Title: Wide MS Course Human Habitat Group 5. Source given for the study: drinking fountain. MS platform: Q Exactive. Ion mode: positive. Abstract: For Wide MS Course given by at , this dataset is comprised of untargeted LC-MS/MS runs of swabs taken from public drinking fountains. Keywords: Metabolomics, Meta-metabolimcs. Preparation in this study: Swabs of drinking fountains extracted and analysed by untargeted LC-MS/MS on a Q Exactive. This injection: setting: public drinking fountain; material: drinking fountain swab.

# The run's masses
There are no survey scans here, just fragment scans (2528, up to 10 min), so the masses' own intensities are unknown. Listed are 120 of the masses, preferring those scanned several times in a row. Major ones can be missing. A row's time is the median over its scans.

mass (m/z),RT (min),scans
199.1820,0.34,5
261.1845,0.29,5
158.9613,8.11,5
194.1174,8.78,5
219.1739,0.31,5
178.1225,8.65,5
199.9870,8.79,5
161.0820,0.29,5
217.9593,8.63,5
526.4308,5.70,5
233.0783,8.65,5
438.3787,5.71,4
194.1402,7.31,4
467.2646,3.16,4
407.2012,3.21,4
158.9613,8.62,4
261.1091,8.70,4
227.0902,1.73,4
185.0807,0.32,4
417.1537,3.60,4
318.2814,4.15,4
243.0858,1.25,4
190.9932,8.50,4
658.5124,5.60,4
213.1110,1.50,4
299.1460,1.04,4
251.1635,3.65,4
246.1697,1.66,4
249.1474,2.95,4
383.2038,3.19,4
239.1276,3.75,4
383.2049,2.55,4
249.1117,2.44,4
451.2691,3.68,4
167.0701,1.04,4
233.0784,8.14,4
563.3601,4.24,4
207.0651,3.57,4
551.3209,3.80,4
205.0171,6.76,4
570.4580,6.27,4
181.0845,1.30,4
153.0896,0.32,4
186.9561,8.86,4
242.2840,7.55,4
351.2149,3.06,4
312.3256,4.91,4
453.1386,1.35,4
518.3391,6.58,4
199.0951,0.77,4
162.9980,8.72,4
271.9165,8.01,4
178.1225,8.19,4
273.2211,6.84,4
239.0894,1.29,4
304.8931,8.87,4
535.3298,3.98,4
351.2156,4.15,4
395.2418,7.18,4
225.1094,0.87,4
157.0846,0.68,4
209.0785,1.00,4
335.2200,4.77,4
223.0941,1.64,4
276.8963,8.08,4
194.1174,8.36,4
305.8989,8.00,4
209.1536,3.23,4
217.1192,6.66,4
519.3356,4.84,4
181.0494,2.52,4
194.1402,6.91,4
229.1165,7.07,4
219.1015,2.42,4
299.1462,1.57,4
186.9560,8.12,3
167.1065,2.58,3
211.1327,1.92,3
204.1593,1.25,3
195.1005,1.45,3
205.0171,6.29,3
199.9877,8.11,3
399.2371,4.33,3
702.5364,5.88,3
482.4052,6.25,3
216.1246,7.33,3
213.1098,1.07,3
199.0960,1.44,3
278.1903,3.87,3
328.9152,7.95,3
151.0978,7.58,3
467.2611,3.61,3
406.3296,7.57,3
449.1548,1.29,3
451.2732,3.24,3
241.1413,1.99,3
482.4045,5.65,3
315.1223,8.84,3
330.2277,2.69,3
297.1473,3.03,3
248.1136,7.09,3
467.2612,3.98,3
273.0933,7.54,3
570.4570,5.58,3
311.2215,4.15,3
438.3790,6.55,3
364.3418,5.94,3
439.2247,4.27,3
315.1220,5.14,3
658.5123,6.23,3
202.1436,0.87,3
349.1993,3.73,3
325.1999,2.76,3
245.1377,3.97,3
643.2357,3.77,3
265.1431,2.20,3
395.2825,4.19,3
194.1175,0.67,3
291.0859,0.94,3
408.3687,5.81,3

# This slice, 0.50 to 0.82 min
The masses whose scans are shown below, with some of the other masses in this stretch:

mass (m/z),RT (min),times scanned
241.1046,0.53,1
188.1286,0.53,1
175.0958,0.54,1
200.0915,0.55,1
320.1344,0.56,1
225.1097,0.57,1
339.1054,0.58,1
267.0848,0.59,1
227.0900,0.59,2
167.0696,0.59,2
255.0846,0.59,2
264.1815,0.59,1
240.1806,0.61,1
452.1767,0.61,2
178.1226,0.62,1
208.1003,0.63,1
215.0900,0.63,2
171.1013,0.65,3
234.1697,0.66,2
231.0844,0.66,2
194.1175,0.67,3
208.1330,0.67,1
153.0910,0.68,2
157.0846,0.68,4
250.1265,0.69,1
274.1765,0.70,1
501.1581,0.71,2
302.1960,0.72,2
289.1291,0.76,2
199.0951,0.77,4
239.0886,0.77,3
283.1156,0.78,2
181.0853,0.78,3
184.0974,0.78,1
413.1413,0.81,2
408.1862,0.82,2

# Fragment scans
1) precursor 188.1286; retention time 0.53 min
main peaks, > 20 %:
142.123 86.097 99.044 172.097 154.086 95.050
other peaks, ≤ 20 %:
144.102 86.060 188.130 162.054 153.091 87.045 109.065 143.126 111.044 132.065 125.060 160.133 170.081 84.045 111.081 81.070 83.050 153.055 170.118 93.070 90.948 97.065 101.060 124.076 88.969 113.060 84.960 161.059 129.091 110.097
Likely formula C9H17NO3 ([M+H]+, ion C9H18NO3+).
Assigned peaks:
m/z 172.097 C8H14NO3+ (loss of CH4)
m/z 170.118 C9H16NO2+ (loss of H2O)
m/z 160.133 C8H18NO2+ (loss of CO)
m/z 154.086 C8H12NO2+
m/z 153.091 C9H13O2+ (loss of H2O + NH3)
m/z 144.102 C7H14NO2+ (loss of C2H4O)
m/z 142.123 C8H16NO+ (loss of CH2O2)
m/z 132.065 C5H10NO3+ (loss of C4H8)
m/z 129.091 C7H13O2+ (loss of C2H5NO)
m/z 125.060 C7H9O2+
m/z 124.076 C7H10NO+
m/z 113.060 C6H9O2+ (loss of C3H9NO)
m/z 111.081 C7H11O+ (loss of C2H7NO2)
m/z 111.044 C6H7O2+
m/z 110.097 C7H12N+ (loss of C2H6O3)
m/z 109.065 C7H9O+
m/z 101.060 C5H9O2+ (loss of C4H9NO)
m/z 99.044 C5H7O2+ (loss of C4H11NO)
m/z 97.065 C6H9O+ (loss of C3H9NO2)
m/z 95.050 C6H7O+
m/z 93.070 C7H9+
m/z 87.045 C4H7O2+ (loss of C5H11NO)
m/z 86.097 C5H12N+ (loss of C4H6O3)
m/z 86.060 C4H8NO+ (loss of C5H10O2)
m/z 84.045 C4H6NO+ (loss of C5H12O2)
m/z 83.050 C5H7O+ (loss of C4H11NO2)
m/z 81.070 C6H9+ (loss of C3H9NO3)

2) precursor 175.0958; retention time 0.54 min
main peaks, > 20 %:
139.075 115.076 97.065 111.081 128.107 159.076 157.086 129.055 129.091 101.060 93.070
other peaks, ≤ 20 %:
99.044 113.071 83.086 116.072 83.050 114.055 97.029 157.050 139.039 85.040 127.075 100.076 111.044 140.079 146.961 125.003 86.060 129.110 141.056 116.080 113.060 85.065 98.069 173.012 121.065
Likely formula C8H14O4 ([M+H]+, ion C8H15O4+).
Assigned peaks:
m/z 157.086 C8H13O3+ (loss of H2O)
m/z 139.075 C8H11O2+ (loss of 2 H2O)
m/z 129.091 C7H13O2+ (loss of CH2O2)
m/z 129.055 C6H9O3+ (loss of C2H6O)
m/z 127.075 C7H11O2+ (loss of CH4O2)
m/z 121.065 C8H9O+ (loss of 3 H2O)
m/z 115.076 C6H11O2+ (loss of C2H4O2)
m/z 113.060 C6H9O2+ (loss of C2H6O2)
m/z 111.081 C7H11O+ (loss of CH2O2 + H2O)
m/z 111.044 C6H7O2+
m/z 101.060 C5H9O2+ (loss of C3H6O2)
m/z 99.044 C5H7O2+ (loss of C3H8O2)
m/z 97.065 C6H9O+ (loss of C2H6O3)
m/z 97.029 C5H5O2+
m/z 93.070 C7H9+
m/z 85.065 C5H9O+ (loss of C3H6O3)
m/z 83.086 C6H11+ (loss of C2H4O4)
m/z 83.050 C5H7O+ (loss of C3H8O3)

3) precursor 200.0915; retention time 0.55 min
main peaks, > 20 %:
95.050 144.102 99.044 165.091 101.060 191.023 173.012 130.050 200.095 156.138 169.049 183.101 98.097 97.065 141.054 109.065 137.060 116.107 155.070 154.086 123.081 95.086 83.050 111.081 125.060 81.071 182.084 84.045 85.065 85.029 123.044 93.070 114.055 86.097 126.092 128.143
The ion is C9H14NO4+.
Assigned peaks:
m/z 169.049 C8H9O4+ (loss of CH5N)
m/z 155.070 C8H11O3+ (loss of CH3NO)
m/z 154.086 C8H12NO2+ (loss of CH2O2)
m/z 144.102 C7H14NO2+ (loss of C2O2)
m/z 141.054 C7H9O3+ (loss of C2H5NO)
m/z 137.060 C8H9O2+ (loss of CH5NO2)
m/z 130.050 C5H8NO3+ (loss of C4H6O)
m/z 126.092 C7H12NO+ (loss of C2H2O3)
m/z 125.060 C7H9O2+ (loss of C2H5NO2)
m/z 123.044 C7H7O2+ (loss of C2H7NO2)
m/z 116.107 C6H14NO+ (loss of C3O3)
m/z 114.055 C5H8NO2+ (loss of C4H6O2)
m/z 111.081 C7H11O+ (loss of C2H3NO3)
m/z 109.065 C7H9O+ (loss of C2H5NO3)
m/z 101.060 C5H9O2+ (loss of C4H5NO2)
m/z 99.044 C5H7O2+ (loss of C4H7NO2)
m/z 98.097 C6H12N+ (loss of C3H2O4)
m/z 97.065 C6H9O+ (loss of C3H5NO3)
m/z 95.086 C7H11+ (loss of C2H3NO4)
m/z 95.050 C6H7O+ (loss of C3H7NO3)
m/z 93.070 C7H9+ (loss of C2H5NO4)
m/z 86.097 C5H12N+ (loss of C4H2O4)
m/z 85.065 C5H9O+ (loss of C4H5NO3)
m/z 85.029 C4H5O2+ (loss of C5H9NO2)
m/z 84.045 C4H6NO+ (loss of C5H8O3)
m/z 83.050 C5H7O+ (loss of C4H7NO3)
m/z 81.071 C6H9+ (loss of C3H5NO4)

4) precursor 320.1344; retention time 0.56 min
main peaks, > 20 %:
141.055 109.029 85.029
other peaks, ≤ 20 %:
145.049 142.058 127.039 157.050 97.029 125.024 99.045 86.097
Likely formula C13H18O8 ([M+NH4]+, ion C13H22NO8+). Likely class: Organooxygen compounds.
Ranked candidates for C13H18O8 [M+NH4]+:
Methoxybenzenediol + O-Hex, COc1cc(O)ccc1OC1OC(CO)C(O)C(O)C1O: 0.26
COc1cc(O)cc(OC2OC(CO)C(O)C(O)C2O)c1: 0.13
Tachioside, COc1cc(OC2OC(CO)C(O)C(O)C2O)ccc1O: 0.12
COc1ccc(O)c(OC2OC(CO)C(O)C(O)C2O)c1: 0.07
COc1c(O)cccc1OC1OC(CO)C(O)C(O)C1O: 0.06
none of these: 0.36
Assigned peaks:
m/z 157.050 C7H9O4+ (loss of C6H13NO4)
m/z 145.049 C6H9O4+ (loss of C7H13NO4)
m/z 141.055 C7H9O3+ (loss of C6H13NO5)
m/z 127.039 C6H7O3+ (loss of C7H15NO5)
m/z 125.024 C6H5O3+ (loss of C7H17NO5)
m/z 109.029 C6H5O2+
m/z 99.045 C5H7O2+
m/z 97.029 C5H5O2+
m/z 85.029 C4H5O2+

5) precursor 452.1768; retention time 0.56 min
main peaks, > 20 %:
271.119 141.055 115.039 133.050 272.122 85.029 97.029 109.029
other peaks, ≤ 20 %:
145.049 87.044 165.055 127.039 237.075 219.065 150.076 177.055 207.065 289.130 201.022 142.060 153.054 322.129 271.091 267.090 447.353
Likely formula C18H26O12 ([M+NH4]+, ion C18H30NO12+).
Assigned peaks:
m/z 322.129 C16H20NO6+
m/z 271.119 C13H19O6+ (loss of C5H11NO6)
m/z 237.075 C12H13O5+
m/z 219.065 C12H11O4+
m/z 207.065 C11H11O4+
m/z 177.055 C10H9O3+
m/z 165.055 C9H9O3+
m/z 153.054 C8H9O3+
m/z 150.076 C5H12NO4+
m/z 145.049 C6H9O4+
m/z 141.055 C7H9O3+
m/z 133.050 C5H9O4+
m/z 127.039 C6H7O3+
m/z 115.039 C5H7O3+
m/z 109.029 C6H5O2+
m/z 97.029 C5H5O2+
m/z 87.044 C4H7O2+
m/z 85.029 C4H5O2+

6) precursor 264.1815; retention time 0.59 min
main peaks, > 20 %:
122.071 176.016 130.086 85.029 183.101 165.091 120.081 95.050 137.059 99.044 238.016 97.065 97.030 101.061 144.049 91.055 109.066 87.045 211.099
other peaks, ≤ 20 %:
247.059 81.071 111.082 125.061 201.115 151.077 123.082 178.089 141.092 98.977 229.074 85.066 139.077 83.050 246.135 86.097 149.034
Low-mass fragments fit 130.086 C6H12NO2+, 122.071 C6H8N3+. No confident formula. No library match.

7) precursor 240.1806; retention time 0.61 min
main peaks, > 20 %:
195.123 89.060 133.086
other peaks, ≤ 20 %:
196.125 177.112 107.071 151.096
[M+NH4]+ of C10H22O5, probably 3,6,9,12-Tetraoxatetradecan-1-ol, CCOCCOCCOCCOCCO.
Ranked candidates for C10H22O5 [M+NH4]+:
3,6,9,12-Tetraoxatetradecan-1-ol, CCOCCOCCOCCOCCO: 0.73
none of these: 0.27
Assigned peaks:
m/z 195.123 C8H19O5+ (loss of C2H7N)
m/z 177.112 C8H17O4+
m/z 151.096 C6H15O4+ (piece *OCCOCCOCCO)
m/z 107.071 C4H11O3+ (piece *OCCOCCO)
m/z 89.060 C4H9O2+

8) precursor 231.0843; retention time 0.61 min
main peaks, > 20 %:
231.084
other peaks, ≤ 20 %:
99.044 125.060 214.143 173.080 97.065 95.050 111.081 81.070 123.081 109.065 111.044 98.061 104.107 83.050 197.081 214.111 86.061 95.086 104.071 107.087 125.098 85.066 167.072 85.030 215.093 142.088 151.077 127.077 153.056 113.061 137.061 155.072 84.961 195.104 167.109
Best ion formula, uncertain: C8H16NaO6+. This ion alone may not settle the call.

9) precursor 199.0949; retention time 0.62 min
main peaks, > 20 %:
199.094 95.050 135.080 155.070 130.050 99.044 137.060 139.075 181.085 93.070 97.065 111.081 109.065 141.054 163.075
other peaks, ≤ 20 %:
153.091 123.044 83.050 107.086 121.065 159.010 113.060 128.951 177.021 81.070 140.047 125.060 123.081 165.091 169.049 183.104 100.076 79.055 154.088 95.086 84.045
Precursor loses H2O to 181.085, 2 H2O to 163.075. Low-mass fragments fit 155.070 C8H11O3+, 141.054 C7H9O3+, 130.050 C5H8NO3+, 125.060 C7H9O2+, 123.044 C7H7O2+, 121.065 C8H9O+, 113.060 C6H9O2+, 111.081 C7H11O+, 109.065 C7H9O+, 107.086 C8H11+, 99.044 C5H7O2+, 95.086 C7H11+. No confident formula. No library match.

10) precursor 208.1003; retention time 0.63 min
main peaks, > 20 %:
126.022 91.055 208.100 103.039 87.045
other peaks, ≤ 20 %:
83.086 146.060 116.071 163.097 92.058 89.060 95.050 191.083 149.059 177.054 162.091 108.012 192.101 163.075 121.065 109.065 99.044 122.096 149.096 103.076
[M+H]+ of C8H17NO3S; best candidate, uncertain: CHES, O=S(=O)(O)CCNC1CCCCC1.
Ranked candidates for C8H17NO3S [M+H]+:
CHES, O=S(=O)(O)CCNC1CCCCC1: 0.61
none of these: 0.39
Assigned peaks:
m/z 208.100 precursor
m/z 126.022 C2H8NO3S+ (loss of C6H10)
m/z 122.096 C8H12N+
m/z 121.065 C8H9O+
m/z 116.071 C5H10NO2+ (loss of C3H8OS)
m/z 109.065 C7H9O+
m/z 108.012 C2H6NO2S+ (loss of C6H12O)
m/z 103.076 C5H11O2+ (loss of C3H7NOS)
m/z 103.039 C4H7O3+ (loss of C4H11NS)
m/z 99.044 C5H7O2+
m/z 95.050 C6H7O+
m/z 91.055 C7H7+
m/z 89.060 C4H9O2+ (loss of C4H9NOS)
m/z 87.045 C4H7O2+ (loss of C4H11NOS)
m/z 83.086 C6H11+ (loss of C2H7NO3S)

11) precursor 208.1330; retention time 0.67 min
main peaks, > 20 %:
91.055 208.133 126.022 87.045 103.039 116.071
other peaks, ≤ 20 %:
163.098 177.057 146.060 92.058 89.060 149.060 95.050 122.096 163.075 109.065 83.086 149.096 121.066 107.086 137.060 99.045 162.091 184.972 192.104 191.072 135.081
The ion is C12H18NO2+.
Assigned peaks:
m/z 208.133 precursor
m/z 163.098 C10H13NO+•
m/z 163.075 C10H11O2+ (loss of C2H7N)
m/z 162.091 C10H12NO+ (loss of C2H6O)
m/z 149.096 C10H13O+ (loss of C2H5NO)
m/z 149.060 C9H9O2+ (loss of C3H9N)
m/z 146.060 C9H8NO+
m/z 137.060 C8H9O2+ (loss of C4H9N)
m/z 122.096 C8H12N+ (loss of C4H6O2)
m/z 116.071 C5H10NO2+ (loss of C7H8)
m/z 109.065 C7H9O+ (loss of C5H9NO)
m/z 107.086 C8H11+ (loss of C4H7NO2)
m/z 99.045 C5H7O2+ (loss of C7H11N)
m/z 95.050 C6H7O+ (loss of C6H11NO)
m/z 91.055 C7H7+ (loss of C5H11NO2)
m/z 87.045 C4H7O2+ (loss of C8H11N)
m/z 83.086 C6H11+ (loss of C6H7NO2)

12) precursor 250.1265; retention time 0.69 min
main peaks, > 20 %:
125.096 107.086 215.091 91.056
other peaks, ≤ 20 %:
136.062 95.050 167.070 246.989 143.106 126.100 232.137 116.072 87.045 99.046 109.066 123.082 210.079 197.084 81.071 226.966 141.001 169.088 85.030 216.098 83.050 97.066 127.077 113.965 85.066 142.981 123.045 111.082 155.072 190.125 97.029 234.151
Low-mass fragments fit 143.106 C8H15O2+, 107.086 C8H11+. No confident formula. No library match.

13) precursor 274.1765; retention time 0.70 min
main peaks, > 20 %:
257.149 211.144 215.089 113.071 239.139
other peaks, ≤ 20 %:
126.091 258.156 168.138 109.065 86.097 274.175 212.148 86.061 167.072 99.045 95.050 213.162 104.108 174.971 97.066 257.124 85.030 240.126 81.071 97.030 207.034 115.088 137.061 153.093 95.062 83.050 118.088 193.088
Precursor loses NH3 to 257.149, H2O + NH3 to 239.139. Low-mass fragments fit 126.091 C7H12NO+, 113.071 C5H9N2O+, 109.065 C7H9O+, 86.097 C5H12N+. No confident formula. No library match.

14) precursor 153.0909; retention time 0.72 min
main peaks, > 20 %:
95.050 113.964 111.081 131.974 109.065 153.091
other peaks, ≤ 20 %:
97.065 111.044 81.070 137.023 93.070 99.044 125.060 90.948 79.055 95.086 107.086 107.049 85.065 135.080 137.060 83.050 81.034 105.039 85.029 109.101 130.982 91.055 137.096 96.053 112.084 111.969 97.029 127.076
Likely formula C9H12O2 ([M+H]+, ion C9H13O2+).
Assigned peaks:
m/z 153.091 precursor
m/z 137.060 C8H9O2+ (loss of CH4)
m/z 127.076 C7H11O2+ (loss of C2H2)
m/z 125.060 C7H9O2+ (loss of C2H4)
m/z 111.081 C7H11O+ (loss of C2H2O)
m/z 111.044 C6H7O2+ (loss of C3H6)
m/z 109.101 C8H13+ (loss of CO2)
m/z 109.065 C7H9O+ (loss of C2H4O)
m/z 107.086 C8H11+ (loss of CH2O2)
m/z 107.049 C7H7O+ (loss of C2H6O)
m/z 99.044 C5H7O2+ (loss of C4H6)
m/z 97.065 C6H9O+ (loss of C3H4O)
m/z 97.029 C5H5O2+ (loss of C4H8)
m/z 95.086 C7H11+ (loss of C2H2O2)
m/z 95.050 C6H7O+ (loss of C3H6O)
m/z 93.070 C7H9+ (loss of C2H4O2)
m/z 91.055 C7H7+ (loss of C2H6O2)
m/z 85.065 C5H9O+ (loss of C4H4O)
m/z 85.029 C4H5O2+ (loss of C5H8)
m/z 83.050 C5H7O+ (loss of C4H6O)
m/z 81.070 C6H9+ (loss of C3H4O2)
m/z 81.034 C5H5O+ (loss of C4H8O)
m/z 79.055 C6H7+ (loss of C3H6O2)

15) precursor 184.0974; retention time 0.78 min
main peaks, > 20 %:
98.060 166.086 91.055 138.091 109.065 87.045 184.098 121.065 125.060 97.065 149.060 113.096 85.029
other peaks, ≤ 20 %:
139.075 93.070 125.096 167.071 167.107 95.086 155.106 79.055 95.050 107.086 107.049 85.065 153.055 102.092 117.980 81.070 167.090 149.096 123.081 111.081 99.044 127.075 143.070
The ion is C9H14NO3+.
Assigned peaks:
m/z 184.098 precursor
m/z 167.071 C9H11O3+ (loss of NH3)
m/z 166.086 C9H12NO2+ (loss of H2O)
m/z 153.055 C8H9O3+ (loss of CH5N)
m/z 149.060 C9H9O2+ (loss of H2O + NH3)
m/z 143.070 C7H11O3+ (loss of C2H3N)
m/z 139.075 C8H11O2+ (loss of CH3NO)
m/z 138.091 C8H12NO+ (loss of CH2O2)
m/z 127.075 C7H11O2+ (loss of C2H3NO)
m/z 125.060 C7H9O2+ (loss of C2H5NO)
m/z 121.065 C8H9O+ (loss of CH5NO2)
m/z 113.096 C7H13O+ (loss of C2HNO2)
m/z 111.081 C7H11O+ (loss of C2H3NO2)
m/z 109.065 C7H9O+ (loss of C2H5NO2)
m/z 107.086 C8H11+ (loss of CH3NO3)
m/z 107.049 C7H7O+ (loss of C2H7NO2)
m/z 102.092 C5H12NO+ (loss of C4H2O2)
m/z 99.044 C5H7O2+ (loss of C4H7NO)
m/z 98.060 C5H8NO+ (loss of C4H6O2)
m/z 97.065 C6H9O+ (loss of C3H5NO2)
m/z 95.086 C7H11+ (loss of C2H3NO3)
m/z 95.050 C6H7O+ (loss of C3H7NO2)
m/z 93.070 C7H9+ (loss of C2H5NO3)
m/z 91.055 C7H7+ (loss of C2H7NO3)
m/z 87.045 C4H7O2+ (loss of C5H7NO)
m/z 85.065 C5H9O+ (loss of C4H5NO2)
m/z 85.029 C4H5O2+ (loss of C5H9NO)
m/z 81.070 C6H9+ (loss of C3H5NO3)
m/z 79.055 C6H7+ (loss of C3H7NO3)

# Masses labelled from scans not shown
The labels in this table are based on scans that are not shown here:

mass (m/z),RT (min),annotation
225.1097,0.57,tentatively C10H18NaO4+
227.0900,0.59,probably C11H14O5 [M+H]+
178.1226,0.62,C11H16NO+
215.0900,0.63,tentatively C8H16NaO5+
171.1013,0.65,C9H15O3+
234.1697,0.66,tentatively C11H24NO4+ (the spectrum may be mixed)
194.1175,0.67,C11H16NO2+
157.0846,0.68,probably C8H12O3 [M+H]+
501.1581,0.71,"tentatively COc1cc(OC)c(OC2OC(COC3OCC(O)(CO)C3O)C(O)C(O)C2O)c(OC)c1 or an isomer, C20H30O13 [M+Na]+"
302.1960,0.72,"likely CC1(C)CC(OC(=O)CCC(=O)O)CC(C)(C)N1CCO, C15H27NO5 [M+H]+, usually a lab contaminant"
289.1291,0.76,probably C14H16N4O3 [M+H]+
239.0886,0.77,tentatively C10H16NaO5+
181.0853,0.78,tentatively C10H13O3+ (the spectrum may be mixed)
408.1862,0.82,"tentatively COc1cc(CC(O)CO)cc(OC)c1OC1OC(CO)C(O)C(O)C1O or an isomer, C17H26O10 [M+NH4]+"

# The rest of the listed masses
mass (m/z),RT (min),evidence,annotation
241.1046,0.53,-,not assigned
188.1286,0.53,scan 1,probably C9H17NO3 [M+H]+
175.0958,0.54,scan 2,probably C8H14O4 [M+H]+
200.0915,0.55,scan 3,C9H14NO4+
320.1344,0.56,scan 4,probably C13H18O8 [M+NH4]+
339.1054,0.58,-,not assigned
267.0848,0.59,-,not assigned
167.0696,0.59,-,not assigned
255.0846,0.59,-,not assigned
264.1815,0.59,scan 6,not assigned
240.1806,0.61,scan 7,"likely 3,6,9,12-Tetraoxatetradecan-1-ol, C10H22O5 [M+NH4]+, usually a lab contaminant"
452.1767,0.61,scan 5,probably C18H26O12 [M+NH4]+
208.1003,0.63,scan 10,"tentatively CHES, C8H17NO3S [M+H]+, usually a lab contaminant"
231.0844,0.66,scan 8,tentatively C8H16NaO6+
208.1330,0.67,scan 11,C12H18NO2+
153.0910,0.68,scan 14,probably C9H12O2 [M+H]+
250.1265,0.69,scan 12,not assigned
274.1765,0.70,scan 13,not assigned
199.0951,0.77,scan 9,not assigned
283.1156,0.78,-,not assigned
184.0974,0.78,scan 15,C9H14NO3+
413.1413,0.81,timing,probably [M+Na]+ of the molecule that gives 408.1862 (tentatively COc1cc(CC(O)CO)cc(OC)c1OC1OC(CO)C(O)C(O)C1O or an isomer)

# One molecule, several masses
- At 0.82 min, 2 masses probably come from one molecule, tentatively COc1cc(CC(O)CO)cc(OC)c1OC1OC(CO)C(O)C(O)C1O or an isomer (C17H26O10): 408.1862 [M+NH4]+ and 413.1413 [M+Na]+.